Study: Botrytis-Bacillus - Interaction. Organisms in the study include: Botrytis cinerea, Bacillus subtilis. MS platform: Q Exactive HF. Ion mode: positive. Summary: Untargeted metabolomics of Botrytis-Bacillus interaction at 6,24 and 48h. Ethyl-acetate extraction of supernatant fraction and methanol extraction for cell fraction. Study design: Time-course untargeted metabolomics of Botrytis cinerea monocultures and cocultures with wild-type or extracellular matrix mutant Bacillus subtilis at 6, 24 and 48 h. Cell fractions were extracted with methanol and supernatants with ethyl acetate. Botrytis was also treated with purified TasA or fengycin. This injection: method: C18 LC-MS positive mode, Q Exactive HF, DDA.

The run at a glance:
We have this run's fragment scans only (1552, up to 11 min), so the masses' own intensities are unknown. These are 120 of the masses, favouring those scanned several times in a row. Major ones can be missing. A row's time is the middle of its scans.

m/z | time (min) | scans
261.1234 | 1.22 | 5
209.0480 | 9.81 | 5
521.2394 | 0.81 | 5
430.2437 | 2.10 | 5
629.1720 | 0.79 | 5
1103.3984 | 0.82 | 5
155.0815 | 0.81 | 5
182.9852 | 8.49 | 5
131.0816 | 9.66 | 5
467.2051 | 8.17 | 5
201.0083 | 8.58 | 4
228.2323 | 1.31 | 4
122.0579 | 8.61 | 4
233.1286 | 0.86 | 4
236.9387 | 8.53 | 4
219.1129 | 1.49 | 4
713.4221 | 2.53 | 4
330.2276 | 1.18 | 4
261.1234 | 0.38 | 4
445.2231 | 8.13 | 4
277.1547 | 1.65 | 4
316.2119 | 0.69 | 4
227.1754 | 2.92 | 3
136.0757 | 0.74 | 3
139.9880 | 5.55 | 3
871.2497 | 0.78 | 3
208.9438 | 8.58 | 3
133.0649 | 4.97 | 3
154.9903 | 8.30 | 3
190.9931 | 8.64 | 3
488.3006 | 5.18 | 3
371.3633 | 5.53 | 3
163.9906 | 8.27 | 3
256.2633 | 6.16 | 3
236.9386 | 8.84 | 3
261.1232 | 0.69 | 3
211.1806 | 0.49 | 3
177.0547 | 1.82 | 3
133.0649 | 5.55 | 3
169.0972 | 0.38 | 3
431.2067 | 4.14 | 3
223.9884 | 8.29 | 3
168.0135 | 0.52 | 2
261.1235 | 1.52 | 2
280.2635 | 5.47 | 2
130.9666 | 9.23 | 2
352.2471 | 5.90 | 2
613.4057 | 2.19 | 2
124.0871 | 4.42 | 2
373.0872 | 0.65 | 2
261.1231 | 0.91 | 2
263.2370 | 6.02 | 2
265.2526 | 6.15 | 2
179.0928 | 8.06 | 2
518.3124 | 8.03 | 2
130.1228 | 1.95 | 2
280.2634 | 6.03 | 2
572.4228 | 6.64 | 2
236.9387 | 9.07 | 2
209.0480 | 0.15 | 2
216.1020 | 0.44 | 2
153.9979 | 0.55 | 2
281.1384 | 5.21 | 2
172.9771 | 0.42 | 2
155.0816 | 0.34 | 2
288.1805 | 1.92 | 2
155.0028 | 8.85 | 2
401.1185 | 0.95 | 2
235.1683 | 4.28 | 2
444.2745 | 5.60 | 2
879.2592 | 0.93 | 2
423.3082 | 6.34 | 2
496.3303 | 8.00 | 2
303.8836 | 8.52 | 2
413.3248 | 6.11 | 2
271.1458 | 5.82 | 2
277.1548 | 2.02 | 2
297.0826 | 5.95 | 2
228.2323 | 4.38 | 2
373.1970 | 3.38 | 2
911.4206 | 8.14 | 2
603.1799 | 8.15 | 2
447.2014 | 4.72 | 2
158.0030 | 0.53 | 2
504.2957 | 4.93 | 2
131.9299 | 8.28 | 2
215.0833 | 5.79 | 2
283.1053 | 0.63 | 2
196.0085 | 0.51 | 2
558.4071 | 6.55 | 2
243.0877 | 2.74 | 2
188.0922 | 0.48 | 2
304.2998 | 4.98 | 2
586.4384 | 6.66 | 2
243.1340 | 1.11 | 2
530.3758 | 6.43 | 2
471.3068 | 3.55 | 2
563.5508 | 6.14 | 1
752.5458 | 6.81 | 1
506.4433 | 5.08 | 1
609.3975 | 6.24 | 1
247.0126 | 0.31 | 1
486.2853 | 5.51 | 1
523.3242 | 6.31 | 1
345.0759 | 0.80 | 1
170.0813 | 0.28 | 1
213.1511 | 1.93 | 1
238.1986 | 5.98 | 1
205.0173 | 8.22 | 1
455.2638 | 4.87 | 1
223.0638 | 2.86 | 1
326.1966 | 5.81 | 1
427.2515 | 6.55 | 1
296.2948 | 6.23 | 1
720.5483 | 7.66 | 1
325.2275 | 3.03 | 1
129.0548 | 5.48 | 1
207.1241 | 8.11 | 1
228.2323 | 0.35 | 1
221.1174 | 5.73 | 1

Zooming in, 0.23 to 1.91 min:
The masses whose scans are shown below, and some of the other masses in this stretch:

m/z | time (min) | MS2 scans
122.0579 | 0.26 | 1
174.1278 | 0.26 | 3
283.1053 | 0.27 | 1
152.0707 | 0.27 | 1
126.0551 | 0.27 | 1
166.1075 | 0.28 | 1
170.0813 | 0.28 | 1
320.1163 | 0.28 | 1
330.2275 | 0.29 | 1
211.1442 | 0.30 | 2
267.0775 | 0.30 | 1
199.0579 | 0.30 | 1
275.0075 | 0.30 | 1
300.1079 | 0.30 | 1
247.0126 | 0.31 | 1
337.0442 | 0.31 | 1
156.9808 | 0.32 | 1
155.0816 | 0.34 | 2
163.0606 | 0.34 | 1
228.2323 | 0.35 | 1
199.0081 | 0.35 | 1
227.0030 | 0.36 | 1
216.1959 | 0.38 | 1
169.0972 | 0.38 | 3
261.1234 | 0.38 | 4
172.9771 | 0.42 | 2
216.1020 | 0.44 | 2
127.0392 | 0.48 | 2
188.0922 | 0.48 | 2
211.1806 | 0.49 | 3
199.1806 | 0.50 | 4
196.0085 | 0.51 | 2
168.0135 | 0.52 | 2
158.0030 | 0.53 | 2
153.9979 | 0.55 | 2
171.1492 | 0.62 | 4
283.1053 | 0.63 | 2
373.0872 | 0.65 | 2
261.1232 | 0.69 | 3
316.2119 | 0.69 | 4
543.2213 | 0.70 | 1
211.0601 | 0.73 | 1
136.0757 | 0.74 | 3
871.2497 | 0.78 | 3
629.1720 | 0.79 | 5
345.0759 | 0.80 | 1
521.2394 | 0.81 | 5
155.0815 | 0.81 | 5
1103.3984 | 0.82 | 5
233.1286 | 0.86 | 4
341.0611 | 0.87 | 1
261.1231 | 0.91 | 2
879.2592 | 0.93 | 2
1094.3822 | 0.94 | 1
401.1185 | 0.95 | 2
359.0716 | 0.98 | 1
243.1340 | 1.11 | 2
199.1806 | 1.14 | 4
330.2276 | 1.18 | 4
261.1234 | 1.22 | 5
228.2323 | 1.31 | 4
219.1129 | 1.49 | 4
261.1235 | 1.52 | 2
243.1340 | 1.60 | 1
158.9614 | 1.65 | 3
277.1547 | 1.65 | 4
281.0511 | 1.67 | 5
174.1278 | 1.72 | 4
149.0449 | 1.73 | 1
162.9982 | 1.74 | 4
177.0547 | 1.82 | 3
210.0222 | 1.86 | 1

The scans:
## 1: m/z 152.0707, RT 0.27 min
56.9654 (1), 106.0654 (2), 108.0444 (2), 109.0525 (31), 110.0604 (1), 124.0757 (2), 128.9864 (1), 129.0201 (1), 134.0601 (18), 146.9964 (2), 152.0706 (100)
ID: The ion is C8H10NO2+. Estimated probability 1.00.
Fragment ions: 152.0706 = C8H10NO2+ (precursor); 134.0601 = C8H8NO+ (loss of H2O); 124.0757 = C7H10NO+ (loss of CO); 110.0604 = C6H8NO+ (loss of C2H2O); 109.0525 = C6H7NO+•; 108.0444 = C6H6NO+ (loss of C2H4O); 106.0654 = C7H8N+ (loss of CH2O2)

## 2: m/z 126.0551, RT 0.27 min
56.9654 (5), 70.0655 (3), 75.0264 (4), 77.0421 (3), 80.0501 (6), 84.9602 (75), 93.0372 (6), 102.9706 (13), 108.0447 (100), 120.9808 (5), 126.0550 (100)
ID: Likely formula C6H7NO2 ([M+H]+, ion C6H8NO2+). Estimated probability 0.96.
Chance of each structure for C6H7NO2 [M+H]+: 4-Aminocatechol, Nc1ccc(O)c(O)c1 (0.13); none of these (0.87)
Fragment ions: 126.0550 = C6H8NO2+ (precursor); 108.0447 = C6H6NO+ (loss of H2O); 80.0501 = C5H6N+ (loss of CH2O2)

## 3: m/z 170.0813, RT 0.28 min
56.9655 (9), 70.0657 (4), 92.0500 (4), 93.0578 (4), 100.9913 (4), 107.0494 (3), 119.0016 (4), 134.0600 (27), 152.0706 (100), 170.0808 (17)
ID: [M+H]+ of C8H11NO3, probably pyridoxine, Cc1ncc(CO)c(CO)c1O. Estimated probability 0.88.
Chance of each structure for C8H11NO3 [M+H]+: pyridoxine, Cc1ncc(CO)c(CO)c1O (0.88); none of these (0.12)
Fragment ions: 170.0808 = C8H12NO3+ (precursor); 152.0706 = C8H10NO2+ (loss of H2O); 134.0600 = C8H8NO+ (loss of 2 H2O); 70.0657 = C4H8N+ (loss of C4H4O3)

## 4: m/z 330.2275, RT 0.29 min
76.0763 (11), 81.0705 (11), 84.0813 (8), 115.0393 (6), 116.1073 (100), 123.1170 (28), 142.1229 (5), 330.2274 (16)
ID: Likely formula C17H31NO5 ([M+H]+, ion C17H32NO5+). Estimated probability 0.97.
Chance of each structure for C17H31NO5 [M+H]+: COCCN1C(C)(C)CC(OC(=O)CCCC(=O)O)CC1(C)C (in silico) (0.09); COCCN1C(C)(C)CC(OC(=O)CCC(=O)OC)CC1(C)C (in silico) (0.06); none of these (0.85)
Fragment ions: 330.2274 = C17H32NO5+ (precursor); 142.1229 = C8H16NO+ (loss of C9H16O4); 123.1170 = C9H15+; 116.1073 = C6H14NO+; 115.0393 = C5H7O3+; 84.0813 = C5H10N+; 81.0705 = C6H9+; 76.0763 = C3H10NO+

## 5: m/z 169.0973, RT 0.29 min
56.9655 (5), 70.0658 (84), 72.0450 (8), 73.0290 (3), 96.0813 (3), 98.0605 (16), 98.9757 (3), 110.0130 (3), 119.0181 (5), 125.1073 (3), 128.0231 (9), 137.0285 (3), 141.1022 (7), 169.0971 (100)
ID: The ion is C8H13N2O2+. Estimated probability 1.00. Likely class: Carboxylic acids and derivatives.
Fragment ions: 169.0971 = C8H13N2O2+ (precursor); 141.1022 = C7H13N2O+ (loss of CO); 125.1073 = C7H13N2+ (loss of CO2); 98.0605 = C5H8NO+ (loss of C3H5NO); 72.0450 = C3H6NO+ (loss of C5H7NO); 70.0658 = C4H8N+ (loss of C4H5NO2)

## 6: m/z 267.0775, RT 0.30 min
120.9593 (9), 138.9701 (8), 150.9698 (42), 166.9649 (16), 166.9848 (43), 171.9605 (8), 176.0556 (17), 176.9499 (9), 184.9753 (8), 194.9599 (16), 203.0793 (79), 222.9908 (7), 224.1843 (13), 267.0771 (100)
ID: Likely formula C10H16N2O3S ([M+Na]+, ion C10H16N2NaO3S+). Estimated probability 0.93. Likely class: Carboxylic acids and derivatives. This ion alone may not settle the call.
Fragment ions: 267.0771 = C10H16N2NaO3S+ (precursor); 203.0793 = C9H12N2NaO2+ (loss of CH4OS); 176.0556 = C7H9N2NaO2+•; 166.9649 = C4H2NNaO3S+•; 150.9698 = C4H2NNaO2S+•; 120.9593 = C3NNaOS+•

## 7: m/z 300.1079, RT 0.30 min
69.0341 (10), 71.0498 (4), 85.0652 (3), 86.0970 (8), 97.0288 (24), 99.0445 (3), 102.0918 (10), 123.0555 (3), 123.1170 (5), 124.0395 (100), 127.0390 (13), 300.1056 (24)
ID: The ion is C13H18NO7+. Estimated probability 1.00.
Chance of each structure for C13H17NO7 [M+H]+: COC1OC(COC(=O)c2ccccn2)C(O)C(O)C1O (0.07); COC1OC(COC(=O)c2cccnc2)C(O)C(O)C1O (in silico) (0.04); none of these (0.89)
Fragment ions: 300.1056 = C13H18NO7+ (precursor); 127.0390 = C6H7O3+ (loss of C7H11NO4); 124.0395 = C6H6NO2+ (loss of C7H12O5); 123.1170 = C9H15+ (loss of C4H3NO7); 102.0918 = C5H12NO+ (loss of C8H6O6); 97.0288 = C5H5O2+; 86.0970 = C5H12N+; 69.0341 = C4H5O+

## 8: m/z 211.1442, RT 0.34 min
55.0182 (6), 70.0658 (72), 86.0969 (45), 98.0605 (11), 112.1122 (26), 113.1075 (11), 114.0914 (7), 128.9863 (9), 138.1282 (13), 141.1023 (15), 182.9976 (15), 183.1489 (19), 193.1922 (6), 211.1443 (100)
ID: Tentative: Cyclo(proline-leucine) (C11H18N2O2, [M+H]+), CC(C)CC1N=C(O)C2CCCN2C1=O, or a close isomer.
Fragment ions: 211.1443 = C11H19N2O2+ (precursor); 183.1489 = C10H19N2O+ (loss of CO); 138.1282 = C9H16N+ (loss of C2H3NO2); 114.0914 = C6H12NO+ (loss of C5H7NO); 98.0605 = C5H8NO+ (loss of C6H11NO); 86.0969 = C5H12N+ (loss of C6H7NO2); 70.0658 = C4H8N+ (loss of C7H11NO2)

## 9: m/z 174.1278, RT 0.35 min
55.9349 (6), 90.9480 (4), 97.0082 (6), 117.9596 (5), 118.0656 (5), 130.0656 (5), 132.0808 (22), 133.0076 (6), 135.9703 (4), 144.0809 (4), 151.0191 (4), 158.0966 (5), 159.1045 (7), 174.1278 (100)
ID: Likely formula C12H15N ([M+H]+, ion C12H16N+). Estimated probability 0.92.
Chance of each structure for C12H15N [M+H]+: 2,2,4-Trimethyl-1,2-dihydroquinoline, CC1=CC(C)(C)Nc2ccccc21 (0.19); 4-propan-2-yl-7,8-dihydroisoquinoline, CC(C)c1cncc2c1C=CCC2 (0.04); none of these (0.77)
Fragment ions: 174.1278 = C12H16N+ (precursor); 159.1045 = C11H13N+•; 158.0966 = C11H12N+ (loss of CH4); 144.0809 = C10H10N+ (loss of C2H6); 132.0808 = C9H10N+ (loss of C3H6); 130.0656 = C9H8N+ (loss of C3H8); 118.0656 = C8H8N+ (loss of C4H8)

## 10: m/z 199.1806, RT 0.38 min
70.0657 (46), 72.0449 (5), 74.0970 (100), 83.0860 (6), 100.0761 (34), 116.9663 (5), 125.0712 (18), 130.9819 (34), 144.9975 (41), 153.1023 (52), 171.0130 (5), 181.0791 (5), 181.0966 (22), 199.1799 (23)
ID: Likely formula C11H22N2O ([M+H]+, ion C11H23N2O+). Estimated probability 0.98. Likely class: Organic carbonic acids and derivatives.
Chance of each structure for C11H22N2O [M+H]+: 3-cyclohexyl-1,1-diethylurea, CCN(CC)C(=O)NC1CCCCC1 (0.46); none of these (0.54)
Fragment ions: 199.1799 = C11H23N2O+ (precursor); 100.0761 = C5H10NO+ (loss of C6H13N); 83.0860 = C6H11+ (loss of C5H12N2O); 74.0970 = C4H12N+ (loss of C7H11NO); 72.0449 = C3H6NO+ (loss of C8H17N); 70.0657 = C4H8N+ (loss of C7H15NO)

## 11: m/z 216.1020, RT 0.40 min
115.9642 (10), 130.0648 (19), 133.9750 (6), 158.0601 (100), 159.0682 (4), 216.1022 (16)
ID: Likely formula C13H13NO2 ([M+H]+, ion C13H14NO2+). Estimated probability 0.97.
Fragment ions: 216.1022 = C13H14NO2+ (precursor); 158.0601 = C10H8NO+ (loss of C3H6O); 130.0648 = C9H8N+ (loss of C4H6O2)

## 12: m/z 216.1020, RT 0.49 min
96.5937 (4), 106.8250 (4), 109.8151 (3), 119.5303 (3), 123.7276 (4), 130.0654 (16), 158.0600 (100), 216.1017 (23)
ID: Likely formula C13H13NO2 ([M+H]+, ion C13H14NO2+). Estimated probability 0.98.
Fragment ions: 216.1017 = C13H14NO2+ (precursor); 158.0600 = C10H8NO+ (loss of C3H6O); 130.0654 = C9H8N+ (loss of C4H6O2)

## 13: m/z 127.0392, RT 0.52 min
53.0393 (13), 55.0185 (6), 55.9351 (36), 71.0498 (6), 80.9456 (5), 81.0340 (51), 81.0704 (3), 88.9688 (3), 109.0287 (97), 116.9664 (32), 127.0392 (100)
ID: The ion is C6H7O3+. Estimated probability 1.00.
Fragment ions: 127.0392 = C6H7O3+ (precursor); 109.0287 = C6H5O2+ (loss of H2O); 81.0340 = C5H5O+ (loss of CH2O2); 71.0498 = C4H7O+ (loss of C2O2); 55.0185 = C3H3O+ (loss of C3H4O2); 53.0393 = C4H5+ (loss of C2H2O3)

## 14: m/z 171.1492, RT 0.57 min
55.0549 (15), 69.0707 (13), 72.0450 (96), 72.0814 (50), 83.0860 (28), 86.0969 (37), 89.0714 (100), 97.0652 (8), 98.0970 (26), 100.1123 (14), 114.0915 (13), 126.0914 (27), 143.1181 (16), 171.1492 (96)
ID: Likely formula C9H18N2O ([M+H]+, ion C9H19N2O+). Estimated probability 0.91.
Chance of each structure for C9H18N2O [M+H]+: 3-Cyclohexyl-1,1-dimethylurea, CN(C)C(=O)NC1CCCCC1 (0.37); none of these (0.63)
Fragment ions: 171.1492 = C9H19N2O+ (precursor); 143.1181 = C7H15N2O+ (loss of C2H4); 126.0914 = C7H12NO+ (loss of C2H7N); 114.0915 = C6H12NO+ (loss of C3H7N); 100.1123 = C6H14N+ (loss of C3H5NO); 98.0970 = C6H12N+ (loss of C3H7NO); 97.0652 = C6H9O+ (loss of C3H10N2); 89.0714 = C3H9N2O+ (loss of C6H10); 86.0969 = C5H12N+ (loss of C4H7NO); 83.0860 = C6H11+ (loss of C3H8N2O); 72.0814 = C4H10N+ (loss of C5H9NO); 72.0450 = C3H6NO+ (loss of C6H13N); 69.0707 = C5H9+ (loss of C4H10N2O); 55.0549 = C4H7+ (loss of C5H12N2O)

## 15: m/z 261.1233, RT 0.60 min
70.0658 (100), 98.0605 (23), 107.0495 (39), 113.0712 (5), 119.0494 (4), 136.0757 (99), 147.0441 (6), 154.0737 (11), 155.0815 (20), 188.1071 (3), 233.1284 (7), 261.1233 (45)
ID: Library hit: cyclo(tyrosyl-prolyl); C14H16N2O3; [M+H]+; O=C1C(Cc2ccc(O)cc2)N=C(O)C2CCCN12. No standard was run, so an isomer is possible. Class: Organic acids and derivatives / Carboxylic acids and derivatives.
Fragment ions: 261.1233 = C14H17N2O3+ (precursor); 233.1284 = C13H17N2O2+ (loss of CO); 188.1071 = C12H14NO+ (loss of C2H3NO2); 155.0815 = C7H11N2O2+ (*C1N=C(O)C2CCCN2C1=O); 154.0737 = C7H10N2O2+•; 147.0441 = C9H7O2+ (loss of C5H10N2O); 136.0757 = C8H10NO+ tyrosine immonium; 119.0494 = C8H7O+ (loss of C6H10N2O2); 113.0712 = C5H9N2O+ (loss of C9H8O2); 107.0495 = C7H7O+ hydroxybenzyl; 98.0605 = C5H8NO+ (loss of C9H9NO2); 70.0658 = C4H8N+ pyrrolinium (proline/pyrrolidine immonium)

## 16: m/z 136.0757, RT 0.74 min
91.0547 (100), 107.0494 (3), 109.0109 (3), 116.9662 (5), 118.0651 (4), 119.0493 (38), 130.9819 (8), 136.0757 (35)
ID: The ion is C8H10NO+. Possibly formed in the source. Estimated probability 1.00.
Fragment ions: 136.0757 = C8H10NO+ (precursor); 119.0493 = C8H7O+ (loss of NH3); 118.0651 = C8H8N+ (loss of H2O); 91.0547 = C7H7+ (loss of CH3NO)

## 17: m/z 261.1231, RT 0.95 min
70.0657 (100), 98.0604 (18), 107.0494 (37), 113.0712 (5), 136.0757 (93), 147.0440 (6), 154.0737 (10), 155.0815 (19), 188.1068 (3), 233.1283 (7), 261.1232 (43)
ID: [M+H]+ of cyclo(tyrosyl-prolyl) (C14H16N2O3); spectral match. O=C1C(Cc2ccc(O)cc2)N=C(O)C2CCCN12. (Carboxylic acids and derivatives).
Fragment ions: 261.1232 = C14H17N2O3+ (precursor); 233.1283 = C13H17N2O2+ (loss of CO); 188.1068 = C12H14NO+ (loss of C2H3NO2); 155.0815 = C7H11N2O2+ (*C1N=C(O)C2CCCN2C1=O); 154.0737 = C7H10N2O2+•; 147.0440 = C9H7O2+ (loss of C5H10N2O); 136.0757 = C8H10NO+ tyrosine immonium; 113.0712 = C5H9N2O+ (loss of C9H8O2); 107.0494 = C7H7O+ hydroxybenzyl; 98.0604 = C5H8NO+ (loss of C9H9NO2); 70.0657 = C4H8N+ pyrrolinium (proline/pyrrolidine immonium)

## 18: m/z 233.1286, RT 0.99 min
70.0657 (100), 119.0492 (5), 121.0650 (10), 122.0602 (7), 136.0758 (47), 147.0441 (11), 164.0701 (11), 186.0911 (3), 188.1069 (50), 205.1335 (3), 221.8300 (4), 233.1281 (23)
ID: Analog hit: tyrosyl-proline | NC(Cc1ccc(O)cc1)C(=O)N1CCCC1C(=O)O | [M+H]+ | delta -46.0055 | -CH2O2. (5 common, 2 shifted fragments) Formula C13H16N2O2, [M+H]+. The formula is firmer than the structure.
Fragment ions: 233.1281 = C13H17N2O2+ (precursor); 188.1069 = C12H14NO+ (loss of CH3NO); 147.0441 = C9H7O2+ (loss of C4H10N2); 136.0758 = C8H10NO+ (loss of C5H7NO); 121.0650 = C8H9O+ (loss of C5H8N2O); 119.0492 = C8H7O+ (loss of C5H10N2O); 70.0657 = C4H8N+ (loss of C9H9NO2)

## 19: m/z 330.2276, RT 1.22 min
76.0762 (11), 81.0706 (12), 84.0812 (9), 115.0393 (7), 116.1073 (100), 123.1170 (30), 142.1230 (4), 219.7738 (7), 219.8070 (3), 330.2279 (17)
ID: Likely formula C17H31NO5 ([M+H]+, ion C17H32NO5+). Estimated probability 0.96. Likely class: Fatty Acyls.
Chance of each structure for C17H31NO5 [M+H]+: COCCN1C(C)(C)CC(OC(=O)CCCC(=O)O)CC1(C)C (in silico) (0.09); COCCN1C(C)(C)CC(OC(=O)CCC(=O)OC)CC1(C)C (in silico) (0.06); none of these (0.85)
Fragment ions: 330.2279 = C17H32NO5+ (precursor); 142.1230 = C8H16NO+ (loss of C9H16O4); 123.1170 = C9H15+; 116.1073 = C6H14NO+; 115.0393 = C5H7O3+; 84.0812 = C5H10N+; 81.0706 = C6H9+; 76.0762 = C3H10NO+

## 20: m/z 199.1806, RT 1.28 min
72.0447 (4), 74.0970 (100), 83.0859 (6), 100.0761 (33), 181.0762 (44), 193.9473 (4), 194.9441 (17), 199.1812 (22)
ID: Likely formula C11H22N2O ([M+H]+, ion C11H23N2O+). Estimated probability 0.94. Likely class: Organic carbonic acids and derivatives.
Chance of each structure for C11H22N2O [M+H]+: 3-cyclohexyl-1,1-diethylurea, CCN(CC)C(=O)NC1CCCCC1 (0.27); none of these (0.73)
Fragment ions: 199.1812 = C11H23N2O+ (precursor); 100.0761 = C5H10NO+ (loss of C6H13N); 83.0859 = C6H11+ (loss of C5H12N2O); 74.0970 = C4H12N+ (loss of C7H11NO)

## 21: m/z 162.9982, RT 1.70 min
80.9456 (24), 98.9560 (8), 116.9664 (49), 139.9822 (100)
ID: Reads as inorganic or metal-containing ion. Estimated probability 0.80.

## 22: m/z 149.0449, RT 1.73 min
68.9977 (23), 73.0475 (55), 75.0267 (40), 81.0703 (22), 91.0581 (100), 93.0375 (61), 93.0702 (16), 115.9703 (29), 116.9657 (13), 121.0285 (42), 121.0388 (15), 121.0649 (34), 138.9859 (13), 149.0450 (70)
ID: Not annotated.

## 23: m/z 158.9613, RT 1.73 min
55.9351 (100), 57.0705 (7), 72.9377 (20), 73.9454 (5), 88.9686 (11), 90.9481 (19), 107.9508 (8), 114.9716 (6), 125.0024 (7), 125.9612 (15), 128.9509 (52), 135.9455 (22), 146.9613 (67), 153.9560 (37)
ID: Reads as salt cluster ion. Estimated probability 0.80.

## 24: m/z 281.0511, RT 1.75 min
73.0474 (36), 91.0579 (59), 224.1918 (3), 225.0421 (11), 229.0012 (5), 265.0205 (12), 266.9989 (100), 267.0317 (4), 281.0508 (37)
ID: Reads as siloxane background ion. Estimated probability 0.95.

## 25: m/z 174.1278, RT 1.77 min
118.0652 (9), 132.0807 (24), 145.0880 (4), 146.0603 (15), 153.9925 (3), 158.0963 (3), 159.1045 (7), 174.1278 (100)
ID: [M+H]+ of C12H15N, probably 2,2,4-Trimethyl-1,2-dihydroquinoline, CC1=CC(C)(C)Nc2ccccc21. Estimated probability 0.75.
Chance of each structure for C12H15N [M+H]+: 2,2,4-Trimethyl-1,2-dihydroquinoline, CC1=CC(C)(C)Nc2ccccc21 (0.75); none of these (0.25)
Fragment ions: 174.1278 = C12H16N+ (precursor); 159.1045 = C11H13N+•; 158.0963 = C11H12N+ (loss of CH4); 145.0880 = C10H11N+•; 132.0807 = C9H10N+ (loss of C3H6); 118.0652 = C8H8N+ (loss of C4H8)

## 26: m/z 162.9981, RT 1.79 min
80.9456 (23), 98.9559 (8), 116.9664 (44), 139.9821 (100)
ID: Reads as inorganic or metal-containing ion. Estimated probability 0.80.

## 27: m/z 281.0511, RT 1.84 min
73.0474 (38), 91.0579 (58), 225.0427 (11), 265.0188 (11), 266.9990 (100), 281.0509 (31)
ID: Reads as siloxane background ion. Estimated probability 0.95.

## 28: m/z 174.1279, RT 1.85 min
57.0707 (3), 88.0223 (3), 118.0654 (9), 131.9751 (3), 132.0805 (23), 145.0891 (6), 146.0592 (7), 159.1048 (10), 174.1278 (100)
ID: [M+H]+ of C12H15N, probably 2,2,4-Trimethyl-1,2-dihydroquinoline, CC1=CC(C)(C)Nc2ccccc21. Estimated probability 0.74.
Chance of each structure for C12H15N [M+H]+: 2,2,4-Trimethyl-1,2-dihydroquinoline, CC1=CC(C)(C)Nc2ccccc21 (0.74); none of these (0.26)
Fragment ions: 174.1278 = C12H16N+ (precursor); 159.1048 = C11H13N+•; 145.0891 = C10H11N+•; 132.0805 = C9H10N+ (loss of C3H6); 118.0654 = C8H8N+ (loss of C4H8); 57.0707 = C4H9+ (loss of C8H7N)

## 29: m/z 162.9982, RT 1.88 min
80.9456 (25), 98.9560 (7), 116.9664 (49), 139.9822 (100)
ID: Reads as inorganic or metal-containing ion. Estimated probability 0.80.

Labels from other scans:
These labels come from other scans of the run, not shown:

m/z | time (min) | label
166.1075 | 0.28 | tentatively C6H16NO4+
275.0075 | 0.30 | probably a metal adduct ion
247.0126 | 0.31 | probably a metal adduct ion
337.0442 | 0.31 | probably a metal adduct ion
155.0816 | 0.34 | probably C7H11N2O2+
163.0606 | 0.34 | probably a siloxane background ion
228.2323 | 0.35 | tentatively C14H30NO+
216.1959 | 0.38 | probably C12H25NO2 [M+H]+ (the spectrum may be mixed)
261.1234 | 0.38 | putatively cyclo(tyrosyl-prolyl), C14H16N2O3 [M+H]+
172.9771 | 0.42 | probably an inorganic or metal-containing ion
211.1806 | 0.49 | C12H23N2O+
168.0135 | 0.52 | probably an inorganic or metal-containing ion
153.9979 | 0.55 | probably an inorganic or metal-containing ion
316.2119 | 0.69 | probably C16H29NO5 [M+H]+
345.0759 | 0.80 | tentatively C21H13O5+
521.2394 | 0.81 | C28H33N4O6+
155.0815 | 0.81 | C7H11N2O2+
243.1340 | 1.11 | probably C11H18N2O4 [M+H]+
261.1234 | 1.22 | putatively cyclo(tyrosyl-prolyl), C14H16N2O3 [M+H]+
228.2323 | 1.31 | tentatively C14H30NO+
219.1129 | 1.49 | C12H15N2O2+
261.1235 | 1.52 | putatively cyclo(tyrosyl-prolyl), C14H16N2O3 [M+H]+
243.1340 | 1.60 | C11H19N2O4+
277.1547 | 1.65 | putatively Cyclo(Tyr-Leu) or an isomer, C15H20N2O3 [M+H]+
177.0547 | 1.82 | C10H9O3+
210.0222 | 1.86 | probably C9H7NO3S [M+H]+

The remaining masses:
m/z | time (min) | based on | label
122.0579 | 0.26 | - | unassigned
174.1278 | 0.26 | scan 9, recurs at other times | probably C12H15N [M+H]+ (perhaps background, or a peak's tail)
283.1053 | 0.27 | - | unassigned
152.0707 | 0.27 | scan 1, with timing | probably [M+H-H2O]+ of the molecule that gives 170.0813 (likely pyridoxine)
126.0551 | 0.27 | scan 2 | probably C6H7NO2 [M+H]+
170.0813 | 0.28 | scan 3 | likely pyridoxine, C8H11NO3 [M+H]+
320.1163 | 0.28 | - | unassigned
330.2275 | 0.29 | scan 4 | probably C17H31NO5 [M+H]+
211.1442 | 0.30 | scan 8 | tentatively Cyclo(proline-leucine) or an isomer, C11H18N2O2 [M+H]+
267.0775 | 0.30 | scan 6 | probably C10H16N2O3S [M+Na]+
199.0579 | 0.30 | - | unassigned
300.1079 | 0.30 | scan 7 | C13H18NO7+
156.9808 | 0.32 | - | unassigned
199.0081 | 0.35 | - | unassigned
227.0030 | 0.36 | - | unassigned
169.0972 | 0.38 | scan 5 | C8H13N2O2+
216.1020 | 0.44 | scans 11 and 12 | probably C13H13NO2 [M+H]+
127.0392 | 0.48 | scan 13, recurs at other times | C6H7O3+ (perhaps background, or a peak's tail)
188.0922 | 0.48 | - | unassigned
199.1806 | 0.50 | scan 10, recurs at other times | probably C11H22N2O [M+H]+ (perhaps background, or a peak's tail)
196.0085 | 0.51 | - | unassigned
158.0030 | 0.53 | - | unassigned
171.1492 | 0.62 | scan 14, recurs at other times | probably C9H18N2O [M+H]+ (perhaps background, or a peak's tail)
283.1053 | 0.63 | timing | probably [M+Na]+ of the molecule that gives 261.1232 (putatively cyclo(tyrosyl-prolyl))
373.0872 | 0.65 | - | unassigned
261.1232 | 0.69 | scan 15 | putatively cyclo(tyrosyl-prolyl), C14H16N2O3 [M+H]+
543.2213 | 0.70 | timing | probably [2M+Na]+ of the molecule that gives 261.1232 (putatively cyclo(tyrosyl-prolyl))
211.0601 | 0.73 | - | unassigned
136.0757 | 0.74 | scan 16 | C8H10NO+
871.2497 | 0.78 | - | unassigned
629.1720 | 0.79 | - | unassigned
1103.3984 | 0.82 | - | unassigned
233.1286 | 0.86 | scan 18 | probably C13H16N2O2 [M+H]+
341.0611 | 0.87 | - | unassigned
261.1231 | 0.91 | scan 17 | putatively cyclo(tyrosyl-prolyl), C14H16N2O3 [M+H]+
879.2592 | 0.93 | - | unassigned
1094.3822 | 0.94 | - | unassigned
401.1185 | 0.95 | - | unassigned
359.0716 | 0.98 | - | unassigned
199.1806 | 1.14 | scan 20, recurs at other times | probably C11H22N2O [M+H]+ (perhaps background, or a peak's tail)
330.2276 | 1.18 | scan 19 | probably C17H31NO5 [M+H]+
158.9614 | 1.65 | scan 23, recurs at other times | probably a salt cluster ion (perhaps background, or a peak's tail)
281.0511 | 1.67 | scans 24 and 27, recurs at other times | probably a siloxane background ion (perhaps background, or a peak's tail)
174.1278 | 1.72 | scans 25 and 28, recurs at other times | likely 2,2,4-Trimethyl-1,2-dihydroquinoline, C12H15N [M+H]+, usually a lab contaminant (perhaps background, or a peak's tail)
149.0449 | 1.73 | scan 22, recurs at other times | unassigned (perhaps background, or a peak's tail)
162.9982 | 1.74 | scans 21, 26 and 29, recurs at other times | probably an inorganic or metal-containing ion (perhaps background, or a peak's tail)

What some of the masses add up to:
- At 0.28 min, 2 masses probably come from one molecule, likely pyridoxine (C8H11NO3): 170.0813 [M+H]+ and 152.0707 [M+H-H2O]+.
- At 0.69 min, 3 masses probably come from one molecule, putatively cyclo(tyrosyl-prolyl) (C14H16N2O3): 261.1232 [M+H]+, 283.1053 [M+Na]+ and 543.2213 [2M+Na]+.